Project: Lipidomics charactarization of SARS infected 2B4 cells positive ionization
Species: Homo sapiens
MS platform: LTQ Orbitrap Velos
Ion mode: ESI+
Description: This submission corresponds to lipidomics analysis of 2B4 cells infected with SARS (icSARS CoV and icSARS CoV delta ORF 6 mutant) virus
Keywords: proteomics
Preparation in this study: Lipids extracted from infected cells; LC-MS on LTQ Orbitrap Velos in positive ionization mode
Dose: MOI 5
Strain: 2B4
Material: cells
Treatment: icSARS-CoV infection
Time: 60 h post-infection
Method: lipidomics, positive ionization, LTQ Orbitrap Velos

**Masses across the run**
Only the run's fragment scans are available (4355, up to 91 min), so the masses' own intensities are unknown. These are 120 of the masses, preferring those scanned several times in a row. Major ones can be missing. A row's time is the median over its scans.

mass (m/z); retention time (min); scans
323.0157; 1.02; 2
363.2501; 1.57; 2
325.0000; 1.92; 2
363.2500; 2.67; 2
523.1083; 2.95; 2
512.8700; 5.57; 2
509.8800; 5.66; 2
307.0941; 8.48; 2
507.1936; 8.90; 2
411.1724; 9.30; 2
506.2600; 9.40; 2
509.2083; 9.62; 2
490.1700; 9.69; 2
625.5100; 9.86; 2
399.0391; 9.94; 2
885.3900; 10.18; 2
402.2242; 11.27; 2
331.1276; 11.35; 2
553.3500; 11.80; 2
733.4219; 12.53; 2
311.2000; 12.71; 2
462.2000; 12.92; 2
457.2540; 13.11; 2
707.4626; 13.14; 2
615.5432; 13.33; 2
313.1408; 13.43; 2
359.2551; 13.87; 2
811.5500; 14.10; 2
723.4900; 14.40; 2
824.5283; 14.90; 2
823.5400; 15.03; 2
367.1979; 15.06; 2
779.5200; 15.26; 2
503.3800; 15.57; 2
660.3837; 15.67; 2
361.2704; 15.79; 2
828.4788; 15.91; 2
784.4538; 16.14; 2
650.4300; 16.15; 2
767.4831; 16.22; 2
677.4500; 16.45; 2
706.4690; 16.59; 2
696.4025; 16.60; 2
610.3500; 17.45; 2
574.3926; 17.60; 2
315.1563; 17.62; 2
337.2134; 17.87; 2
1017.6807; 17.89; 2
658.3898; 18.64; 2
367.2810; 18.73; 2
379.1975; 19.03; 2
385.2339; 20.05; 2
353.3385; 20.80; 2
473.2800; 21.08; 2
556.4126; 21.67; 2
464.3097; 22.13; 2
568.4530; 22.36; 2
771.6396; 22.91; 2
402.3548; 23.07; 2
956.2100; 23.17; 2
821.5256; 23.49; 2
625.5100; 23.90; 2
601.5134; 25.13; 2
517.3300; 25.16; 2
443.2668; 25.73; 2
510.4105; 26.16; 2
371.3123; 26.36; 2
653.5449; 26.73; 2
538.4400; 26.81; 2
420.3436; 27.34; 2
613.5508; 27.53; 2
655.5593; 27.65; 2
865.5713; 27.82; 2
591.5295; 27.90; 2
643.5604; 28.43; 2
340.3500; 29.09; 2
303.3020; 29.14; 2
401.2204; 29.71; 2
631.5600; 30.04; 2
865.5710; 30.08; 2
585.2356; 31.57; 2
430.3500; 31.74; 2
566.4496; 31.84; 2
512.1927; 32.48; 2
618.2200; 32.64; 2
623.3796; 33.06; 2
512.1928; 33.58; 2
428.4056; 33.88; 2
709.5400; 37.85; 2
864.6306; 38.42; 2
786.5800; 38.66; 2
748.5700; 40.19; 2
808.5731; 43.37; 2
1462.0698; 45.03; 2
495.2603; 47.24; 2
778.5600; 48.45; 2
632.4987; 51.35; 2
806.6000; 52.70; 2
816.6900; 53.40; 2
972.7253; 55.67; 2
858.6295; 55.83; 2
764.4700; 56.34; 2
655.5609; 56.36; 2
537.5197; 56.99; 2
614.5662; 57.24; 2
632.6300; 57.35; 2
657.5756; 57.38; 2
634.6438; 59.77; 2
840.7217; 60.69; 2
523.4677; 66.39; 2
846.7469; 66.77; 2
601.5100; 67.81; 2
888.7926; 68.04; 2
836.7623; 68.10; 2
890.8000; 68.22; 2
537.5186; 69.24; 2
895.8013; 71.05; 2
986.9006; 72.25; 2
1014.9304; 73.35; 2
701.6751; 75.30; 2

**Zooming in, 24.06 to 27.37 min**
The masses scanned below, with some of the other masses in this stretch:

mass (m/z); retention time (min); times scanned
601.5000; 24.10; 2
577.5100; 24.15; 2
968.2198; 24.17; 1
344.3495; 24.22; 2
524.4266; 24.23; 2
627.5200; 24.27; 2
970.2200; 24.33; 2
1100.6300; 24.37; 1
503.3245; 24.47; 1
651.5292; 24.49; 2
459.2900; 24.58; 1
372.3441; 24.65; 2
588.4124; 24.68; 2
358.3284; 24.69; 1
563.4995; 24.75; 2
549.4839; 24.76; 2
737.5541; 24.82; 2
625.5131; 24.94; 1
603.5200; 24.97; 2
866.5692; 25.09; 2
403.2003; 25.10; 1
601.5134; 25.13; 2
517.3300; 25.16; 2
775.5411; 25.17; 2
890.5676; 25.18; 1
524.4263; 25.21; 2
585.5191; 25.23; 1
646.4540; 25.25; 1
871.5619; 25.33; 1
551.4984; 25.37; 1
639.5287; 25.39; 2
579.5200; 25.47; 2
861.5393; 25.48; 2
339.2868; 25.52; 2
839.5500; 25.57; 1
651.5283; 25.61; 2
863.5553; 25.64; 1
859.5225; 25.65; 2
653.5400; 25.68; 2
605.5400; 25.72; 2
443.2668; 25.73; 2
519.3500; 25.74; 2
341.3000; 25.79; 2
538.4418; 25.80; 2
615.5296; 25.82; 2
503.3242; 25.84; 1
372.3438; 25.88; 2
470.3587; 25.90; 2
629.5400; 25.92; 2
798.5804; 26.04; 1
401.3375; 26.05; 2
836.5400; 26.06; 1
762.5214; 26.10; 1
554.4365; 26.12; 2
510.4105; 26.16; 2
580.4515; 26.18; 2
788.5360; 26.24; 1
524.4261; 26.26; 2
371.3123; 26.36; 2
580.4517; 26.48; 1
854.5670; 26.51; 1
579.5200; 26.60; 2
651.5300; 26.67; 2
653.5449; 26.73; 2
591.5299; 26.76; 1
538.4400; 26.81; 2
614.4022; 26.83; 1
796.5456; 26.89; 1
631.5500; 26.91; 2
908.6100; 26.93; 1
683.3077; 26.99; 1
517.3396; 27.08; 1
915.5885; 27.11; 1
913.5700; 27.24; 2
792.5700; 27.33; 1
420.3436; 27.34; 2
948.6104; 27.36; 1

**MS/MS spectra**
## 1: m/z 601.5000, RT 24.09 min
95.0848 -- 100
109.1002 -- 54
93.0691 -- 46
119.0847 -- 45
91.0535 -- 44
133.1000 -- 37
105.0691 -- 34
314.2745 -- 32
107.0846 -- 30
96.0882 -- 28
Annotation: Small ions: 133.1000 C10H13+, 119.0847 C9H11+, 109.1002 C8H13+, 107.0846 C8H11+, 105.0691 C8H9+, 95.0848 C7H11+, 93.0691 C7H9+, 91.0535 C7H7+. Commonly read as 91.0535 (benzyl or tropylium), though other structures fit.

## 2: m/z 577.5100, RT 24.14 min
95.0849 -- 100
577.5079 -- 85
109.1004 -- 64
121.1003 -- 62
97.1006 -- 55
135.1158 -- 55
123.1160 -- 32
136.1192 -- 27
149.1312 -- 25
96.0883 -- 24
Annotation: Small ions: 149.1312 C11H17+, 135.1158 C10H15+, 123.1160 C9H15+, 121.1003 C9H13+, 109.1004 C8H13+, 97.1006 C7H13+, 95.0849 C7H11+. Ranked ion formulas (unconfirmed): C32H69N2O6+ 0.11.

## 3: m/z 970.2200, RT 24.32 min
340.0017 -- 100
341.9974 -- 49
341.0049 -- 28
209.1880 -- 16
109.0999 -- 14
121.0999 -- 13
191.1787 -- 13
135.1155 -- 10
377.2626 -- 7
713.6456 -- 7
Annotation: Small ions: 135.1155 C10H15+, 121.0999 C9H13+, 109.0999 C8H13+.

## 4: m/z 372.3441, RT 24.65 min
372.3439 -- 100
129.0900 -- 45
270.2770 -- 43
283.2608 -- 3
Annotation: Tentative composition C22H46NO3+.
Annotated peaks: m/z 129.0900 C7H13O2+; m/z 270.2770 C17H36NO+ loss of C5H10O2; m/z 283.2608 C18H35O2+ loss of C4H11NO; m/z 372.3439 C22H46NO3+ (precursor)

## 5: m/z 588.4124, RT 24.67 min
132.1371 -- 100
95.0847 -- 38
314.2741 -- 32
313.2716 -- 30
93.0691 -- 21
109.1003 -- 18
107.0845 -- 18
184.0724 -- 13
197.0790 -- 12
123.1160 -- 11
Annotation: Small ions: 132.1371 C7H18NO+, 123.1160 C9H15+, 109.1003 C8H13+, 107.0845 C8H11+, 95.0847 C7H11+, 93.0691 C7H9+.

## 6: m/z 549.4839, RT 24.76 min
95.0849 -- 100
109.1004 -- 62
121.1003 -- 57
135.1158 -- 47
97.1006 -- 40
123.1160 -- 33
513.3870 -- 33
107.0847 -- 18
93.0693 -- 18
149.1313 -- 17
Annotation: Ion C35H65O4+, likely [M+H-H2O]+ of C35H66O5; structure open. Class: Glycerolipids.
Annotated peaks: m/z 93.0693 C7H9+; m/z 95.0849 C7H11+; m/z 97.1006 C7H13+; m/z 107.0847 C8H11+; m/z 109.1004 C8H13+; m/z 121.1003 C9H13+; m/z 123.1160 C9H15+; m/z 135.1158 C10H15+; m/z 149.1313 C11H17+

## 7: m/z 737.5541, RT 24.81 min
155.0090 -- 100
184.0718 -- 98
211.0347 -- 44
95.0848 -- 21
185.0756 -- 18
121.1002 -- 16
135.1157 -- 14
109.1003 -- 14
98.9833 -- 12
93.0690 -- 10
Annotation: Tentatively the lipid PE-Cer 40:5;O2 (C42H77N2O6P, [M+H]+).
Annotated peaks: m/z 93.0690 C7H9+; m/z 95.0848 C7H11+; m/z 98.9833 H4O4P+; m/z 109.1003 C8H13+; m/z 121.1002 C9H13+; m/z 135.1157 C10H15+; m/z 155.0090 C3H8O5P+; m/z 184.0718 C5H15NO4P+; m/z 211.0347 C6H12O6P+

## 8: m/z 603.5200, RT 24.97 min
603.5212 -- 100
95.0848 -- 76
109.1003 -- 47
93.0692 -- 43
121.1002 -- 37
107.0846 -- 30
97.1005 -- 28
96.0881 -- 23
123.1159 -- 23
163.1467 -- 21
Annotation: Small ions: 163.1467 C12H19+, 123.1159 C9H15+, 121.1002 C9H13+, 109.1003 C8H13+, 107.0846 C8H11+, 97.1005 C7H13+, 95.0848 C7H11+, 93.0692 C7H9+. Ranked ion formulas (unconfirmed): C41H67N2O+ 0.12.

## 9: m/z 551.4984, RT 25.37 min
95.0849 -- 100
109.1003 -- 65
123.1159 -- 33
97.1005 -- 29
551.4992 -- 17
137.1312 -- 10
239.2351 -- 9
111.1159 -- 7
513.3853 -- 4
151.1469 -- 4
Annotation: Ion formula C35H67O4+; adduct and structure open.
Annotated peaks: m/z 95.0849 C7H11+; m/z 97.1005 C7H13+; m/z 109.1003 C8H13+; m/z 111.1159 C8H15+; m/z 123.1159 C9H15+; m/z 137.1312 C10H17+; m/z 239.2351 C16H31O+; m/z 551.4992 C35H67O4+ (precursor)

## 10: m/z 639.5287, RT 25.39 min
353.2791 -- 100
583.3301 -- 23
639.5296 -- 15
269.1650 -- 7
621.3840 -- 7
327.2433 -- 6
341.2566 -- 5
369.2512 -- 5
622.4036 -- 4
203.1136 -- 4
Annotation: Ion formula C42H71O4+; adduct and structure open. A better scan would help confirm this. Much of the strong signal is not assigned to this ion.

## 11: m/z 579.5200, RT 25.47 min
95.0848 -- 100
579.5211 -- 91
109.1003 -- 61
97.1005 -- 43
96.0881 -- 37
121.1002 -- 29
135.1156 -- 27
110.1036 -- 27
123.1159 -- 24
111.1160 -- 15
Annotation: Small ions: 135.1156 C10H15+, 123.1159 C9H15+, 121.1002 C9H13+, 111.1160 C8H15+, 109.1003 C8H13+, 97.1005 C7H13+, 95.0848 C7H11+. Ranked ion formulas (unconfirmed): C39H67N2O+ 0.09.

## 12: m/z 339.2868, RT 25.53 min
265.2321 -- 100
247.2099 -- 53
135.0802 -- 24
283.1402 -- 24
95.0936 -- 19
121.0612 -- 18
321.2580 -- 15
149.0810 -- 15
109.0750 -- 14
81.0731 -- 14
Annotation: Tentative composition C21H39O3+. A better scan would help confirm this. Much of the strong signal is not assigned to this ion.

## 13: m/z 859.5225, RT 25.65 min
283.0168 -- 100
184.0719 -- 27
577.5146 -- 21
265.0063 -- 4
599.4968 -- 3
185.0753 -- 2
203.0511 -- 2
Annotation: Ion C43H81NaO13P+, likely [M+Na]+ of C43H81O13P; structure open. Class: Glycerophospholipids.
Annotated peaks: m/z 283.0168 C6H13NaO9P+

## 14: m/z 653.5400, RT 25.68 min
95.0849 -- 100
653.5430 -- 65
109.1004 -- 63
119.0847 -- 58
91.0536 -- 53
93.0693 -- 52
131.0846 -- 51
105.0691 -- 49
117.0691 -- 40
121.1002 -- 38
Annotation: Small ions: 131.0846 C10H11+, 121.1002 C9H13+, 119.0847 C9H11+, 117.0691 C9H9+, 109.1004 C8H13+, 105.0691 C8H9+, 95.0849 C7H11+, 93.0693 C7H9+, 91.0536 C7H7+. Commonly read as 91.0536 (benzyl or tropylium), though other structures fit. Ranked ion formulas (unconfirmed): C38H73N2O6+ 0.34.

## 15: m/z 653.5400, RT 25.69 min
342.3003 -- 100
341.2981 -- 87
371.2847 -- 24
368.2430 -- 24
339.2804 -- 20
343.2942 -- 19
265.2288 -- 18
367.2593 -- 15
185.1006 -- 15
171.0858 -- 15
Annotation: Small ions: 171.0858 C6H11N4O2+.

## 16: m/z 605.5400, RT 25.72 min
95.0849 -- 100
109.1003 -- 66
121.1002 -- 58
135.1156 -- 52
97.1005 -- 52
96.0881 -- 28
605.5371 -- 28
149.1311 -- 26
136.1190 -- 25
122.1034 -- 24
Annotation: Small ions: 149.1311 C11H17+, 135.1156 C10H15+, 121.1002 C9H13+, 109.1003 C8H13+, 97.1005 C7H13+, 95.0849 C7H11+.

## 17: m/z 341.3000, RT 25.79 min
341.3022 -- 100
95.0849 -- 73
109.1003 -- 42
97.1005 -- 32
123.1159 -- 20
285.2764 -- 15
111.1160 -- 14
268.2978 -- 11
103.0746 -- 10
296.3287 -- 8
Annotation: Ion C21H41O3+, likely [M+H]+ of C21H40O3; structure open.
Annotated peaks: m/z 95.0849 C7H11+; m/z 97.1005 C7H13+; m/z 103.0746 C5H11O2+; m/z 109.1003 C8H13+; m/z 111.1160 C8H15+; m/z 123.1159 C9H15+; m/z 285.2764 C18H37O2+ loss of C3H4O; m/z 341.3022 C21H41O3+ (precursor)

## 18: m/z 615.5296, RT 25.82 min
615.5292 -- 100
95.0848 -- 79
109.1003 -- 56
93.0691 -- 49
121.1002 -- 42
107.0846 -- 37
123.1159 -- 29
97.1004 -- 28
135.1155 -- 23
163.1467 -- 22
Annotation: Tentative composition C40H71O4+.
Annotated peaks: m/z 93.0691 C7H9+; m/z 95.0848 C7H11+; m/z 97.1004 C7H13+; m/z 107.0846 C8H11+; m/z 109.1003 C8H13+; m/z 121.1002 C9H13+; m/z 123.1159 C9H15+; m/z 135.1155 C10H15+; m/z 163.1467 C12H19+; m/z 615.5292 C40H71O4+ (precursor)

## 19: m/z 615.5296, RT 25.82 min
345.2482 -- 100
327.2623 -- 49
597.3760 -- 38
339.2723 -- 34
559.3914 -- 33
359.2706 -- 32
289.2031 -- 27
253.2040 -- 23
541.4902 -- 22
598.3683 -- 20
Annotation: Tentative composition C40H71O4+. A better scan would help confirm this. Much of the strong signal is not assigned to this ion.

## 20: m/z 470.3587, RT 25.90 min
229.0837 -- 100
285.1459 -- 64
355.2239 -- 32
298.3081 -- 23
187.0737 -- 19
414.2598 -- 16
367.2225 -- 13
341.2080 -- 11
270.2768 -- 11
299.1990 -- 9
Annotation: Ion formula C30H48NO3+; adduct and structure open. A better scan would help confirm this.
Annotated peaks: m/z 187.0737 C12H11O2+; m/z 229.0837 C14H13O3+; m/z 270.2768 C17H36NO+; m/z 285.1459 C18H21O3+ loss of C12H27N; m/z 298.3081 C19H40NO+ loss of C11H8O2; m/z 299.1990 C20H27O2+ loss of C10H21NO; m/z 341.2080 C22H29O3+ loss of C8H19N; m/z 355.2239 C23H31O3+ loss of C7H17N

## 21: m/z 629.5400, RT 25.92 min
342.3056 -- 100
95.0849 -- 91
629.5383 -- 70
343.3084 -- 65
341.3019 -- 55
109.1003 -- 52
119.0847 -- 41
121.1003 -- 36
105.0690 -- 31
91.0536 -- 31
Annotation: Small ions: 121.1003 C9H13+, 119.0847 C9H11+, 109.1003 C8H13+, 105.0690 C8H9+, 95.0849 C7H11+, 91.0536 C7H7+. Commonly read as 91.0536 (benzyl or tropylium), though other structures fit.

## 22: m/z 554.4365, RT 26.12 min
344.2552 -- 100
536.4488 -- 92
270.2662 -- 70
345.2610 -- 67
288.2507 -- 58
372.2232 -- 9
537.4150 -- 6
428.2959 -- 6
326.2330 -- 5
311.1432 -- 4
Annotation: Tentative composition C32H60NO6+. A better scan would help confirm this.

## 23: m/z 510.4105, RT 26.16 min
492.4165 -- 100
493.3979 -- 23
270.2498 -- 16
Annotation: Tentative composition C30H56NO5+. A better scan would help confirm this. Much of the strong signal is not assigned to this ion.

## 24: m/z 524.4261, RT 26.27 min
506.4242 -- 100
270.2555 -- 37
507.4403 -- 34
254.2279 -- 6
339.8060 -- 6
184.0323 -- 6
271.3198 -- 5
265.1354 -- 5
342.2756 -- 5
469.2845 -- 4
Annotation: Tentative composition C31H58NO5+. A better scan would help confirm this.

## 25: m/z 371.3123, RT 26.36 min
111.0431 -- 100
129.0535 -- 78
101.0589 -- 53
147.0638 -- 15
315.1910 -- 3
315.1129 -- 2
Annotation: [M+H]+ of C22H42O4, probably Di(2-ethylhexyl) adipate, CCCCC(CC)COC(=O)CCCCC(=O)OCC(CC)CCCC.
Annotated peaks: m/z 101.0589 C5H9O2+; m/z 111.0431 C6H7O2+; m/z 129.0535 C6H9O3+; m/z 147.0638 C6H11O4+
Candidates for C22H42O4 [M+H]+, with the chance of each: Di(2-ethylhexyl) adipate, CCCCC(CC)COC(=O)CCCCC(=O)OCC(CC)CCCC 0.76; Dioctyl adipate, CCCCCCCCOC(=O)CCCCC(=O)OCCCCCCCC 0.07; none of these 0.17

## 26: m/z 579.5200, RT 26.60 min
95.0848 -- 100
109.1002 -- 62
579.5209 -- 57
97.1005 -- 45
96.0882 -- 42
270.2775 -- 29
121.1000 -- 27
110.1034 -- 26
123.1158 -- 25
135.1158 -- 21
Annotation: Small ions: 135.1158 C10H15+, 123.1158 C9H15+, 121.1000 C9H13+, 109.1002 C8H13+, 97.1005 C7H13+, 95.0848 C7H11+. Ranked ion formulas (unconfirmed): C39H67N2O+ 0.14.

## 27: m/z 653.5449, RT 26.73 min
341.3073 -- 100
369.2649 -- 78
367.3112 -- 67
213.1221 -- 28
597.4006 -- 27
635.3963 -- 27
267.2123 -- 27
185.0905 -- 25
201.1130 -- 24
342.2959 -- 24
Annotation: Ion formula C43H73O4+; adduct and structure open. A better scan would help confirm this.

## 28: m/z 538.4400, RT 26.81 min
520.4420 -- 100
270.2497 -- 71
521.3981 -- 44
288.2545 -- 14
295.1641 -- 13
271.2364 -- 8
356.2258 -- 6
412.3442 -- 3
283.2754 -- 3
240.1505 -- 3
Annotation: Tentative composition C32H60NO5+. A better scan would help confirm this.

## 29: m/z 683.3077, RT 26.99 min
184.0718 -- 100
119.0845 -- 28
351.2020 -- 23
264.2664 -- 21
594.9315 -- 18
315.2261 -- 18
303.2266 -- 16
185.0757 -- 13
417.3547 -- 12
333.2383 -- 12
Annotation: Small ions: 119.0845 C9H11+.

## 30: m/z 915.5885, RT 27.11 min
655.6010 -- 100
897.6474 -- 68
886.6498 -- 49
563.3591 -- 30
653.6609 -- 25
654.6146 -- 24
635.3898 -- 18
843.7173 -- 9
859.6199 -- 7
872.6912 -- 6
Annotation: Tentative composition C49H88O13P+. A better scan would help confirm this.

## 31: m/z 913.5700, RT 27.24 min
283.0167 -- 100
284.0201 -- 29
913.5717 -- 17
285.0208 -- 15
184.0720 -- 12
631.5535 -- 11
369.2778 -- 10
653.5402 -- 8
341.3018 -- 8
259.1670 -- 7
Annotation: Ion C47H87NaO13P+, likely [M+Na]+ of C47H87O13P; structure open.
Annotated peaks: m/z 259.1670 C17H23O2+; m/z 283.0167 C6H13NaO9P+; m/z 341.3018 C21H41O3+; m/z 913.5717 C47H87NaO13P+ (precursor)

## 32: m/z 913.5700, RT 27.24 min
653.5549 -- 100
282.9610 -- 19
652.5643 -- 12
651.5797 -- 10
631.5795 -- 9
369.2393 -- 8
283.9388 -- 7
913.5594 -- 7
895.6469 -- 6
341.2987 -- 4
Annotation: Tentative composition C49H86O13P+. A better scan would help confirm this.

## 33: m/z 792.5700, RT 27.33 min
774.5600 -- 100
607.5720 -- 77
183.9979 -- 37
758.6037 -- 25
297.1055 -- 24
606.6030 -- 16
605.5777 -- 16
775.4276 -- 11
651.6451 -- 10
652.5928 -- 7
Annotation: Ion formula C42H83NO10P+; adduct and structure open. A better scan would help confirm this.

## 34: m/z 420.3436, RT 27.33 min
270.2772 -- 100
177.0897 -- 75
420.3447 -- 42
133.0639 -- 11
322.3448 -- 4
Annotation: Tentative composition C26H46NO3+. Class: Benzene and substituted derivatives.
Annotated peaks: m/z 133.0639 C9H9O+; m/z 177.0897 C11H13O2+; m/z 270.2772 C17H36NO+ loss of C9H10O2; m/z 420.3447 C26H46NO3+ (precursor)

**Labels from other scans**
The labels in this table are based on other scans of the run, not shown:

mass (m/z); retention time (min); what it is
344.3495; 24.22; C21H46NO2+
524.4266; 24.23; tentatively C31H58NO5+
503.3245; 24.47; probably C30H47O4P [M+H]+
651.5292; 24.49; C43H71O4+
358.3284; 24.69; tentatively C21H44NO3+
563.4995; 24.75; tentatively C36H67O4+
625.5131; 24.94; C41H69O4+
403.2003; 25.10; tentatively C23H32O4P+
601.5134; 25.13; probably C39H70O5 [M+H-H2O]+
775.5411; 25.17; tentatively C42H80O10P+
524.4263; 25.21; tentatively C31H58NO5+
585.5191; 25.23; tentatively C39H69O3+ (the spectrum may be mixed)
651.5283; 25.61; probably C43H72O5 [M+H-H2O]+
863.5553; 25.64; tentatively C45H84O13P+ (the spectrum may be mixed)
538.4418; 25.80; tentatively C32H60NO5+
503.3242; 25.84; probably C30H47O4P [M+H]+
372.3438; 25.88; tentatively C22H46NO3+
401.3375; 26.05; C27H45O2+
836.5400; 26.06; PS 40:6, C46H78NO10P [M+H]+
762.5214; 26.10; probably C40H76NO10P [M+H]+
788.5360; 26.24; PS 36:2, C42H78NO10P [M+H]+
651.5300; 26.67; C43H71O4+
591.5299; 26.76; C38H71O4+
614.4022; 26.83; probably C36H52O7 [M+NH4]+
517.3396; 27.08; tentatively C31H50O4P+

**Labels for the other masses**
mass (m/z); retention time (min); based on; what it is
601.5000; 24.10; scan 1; not assigned
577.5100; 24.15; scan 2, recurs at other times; not assigned (perhaps background, or a peak's tail)
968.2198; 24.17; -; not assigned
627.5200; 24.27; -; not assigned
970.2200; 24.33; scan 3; not assigned
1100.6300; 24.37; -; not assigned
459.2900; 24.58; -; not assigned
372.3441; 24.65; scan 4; tentatively C22H46NO3+
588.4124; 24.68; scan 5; not assigned
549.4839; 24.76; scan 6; probably C35H66O5 [M+H-H2O]+
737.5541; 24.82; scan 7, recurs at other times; tentatively PE-Cer 40:5;O2, C42H77N2O6P [M+H]+ (perhaps background, or a peak's tail)
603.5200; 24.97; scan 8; not assigned
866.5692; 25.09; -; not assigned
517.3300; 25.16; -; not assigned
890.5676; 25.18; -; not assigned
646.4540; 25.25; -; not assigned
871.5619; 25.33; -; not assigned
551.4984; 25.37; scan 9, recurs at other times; C35H67O4+ (perhaps background, or a peak's tail)
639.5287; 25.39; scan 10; probably C42H71O4+ (the spectrum may be mixed)
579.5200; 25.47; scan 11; not assigned
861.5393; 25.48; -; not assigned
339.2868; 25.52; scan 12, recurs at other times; tentatively C21H39O3+ (the spectrum may be mixed) (perhaps background, or a peak's tail)
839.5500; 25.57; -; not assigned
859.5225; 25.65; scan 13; probably C43H81O13P [M+Na]+
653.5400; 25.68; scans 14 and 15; not assigned
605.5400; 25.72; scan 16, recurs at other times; not assigned (perhaps background, or a peak's tail)
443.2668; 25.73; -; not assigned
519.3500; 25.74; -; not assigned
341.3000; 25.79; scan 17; probably C21H40O3 [M+H]+
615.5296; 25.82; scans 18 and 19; tentatively C40H71O4+
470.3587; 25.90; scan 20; probably C30H48NO3+
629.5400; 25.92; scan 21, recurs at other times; not assigned (perhaps background, or a peak's tail)
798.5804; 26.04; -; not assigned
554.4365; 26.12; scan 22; tentatively C32H60NO6+
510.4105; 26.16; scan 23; tentatively C30H56NO5+ (the spectrum may be mixed)
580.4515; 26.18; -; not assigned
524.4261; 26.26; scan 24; tentatively C31H58NO5+
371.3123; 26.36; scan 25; likely Di(2-ethylhexyl) adipate, C22H42O4 [M+H]+, usually a lab contaminant
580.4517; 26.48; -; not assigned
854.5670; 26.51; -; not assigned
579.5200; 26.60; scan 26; not assigned
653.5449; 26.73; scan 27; probably C43H73O4+
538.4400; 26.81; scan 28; tentatively C32H60NO5+
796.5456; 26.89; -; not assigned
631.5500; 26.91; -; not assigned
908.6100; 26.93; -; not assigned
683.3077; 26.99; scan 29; not assigned
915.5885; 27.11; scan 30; tentatively C49H88O13P+
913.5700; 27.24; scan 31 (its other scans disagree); probably C47H87O13P [M+Na]+
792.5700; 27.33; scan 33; probably C42H83NO10P+
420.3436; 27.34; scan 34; tentatively C26H46NO3+
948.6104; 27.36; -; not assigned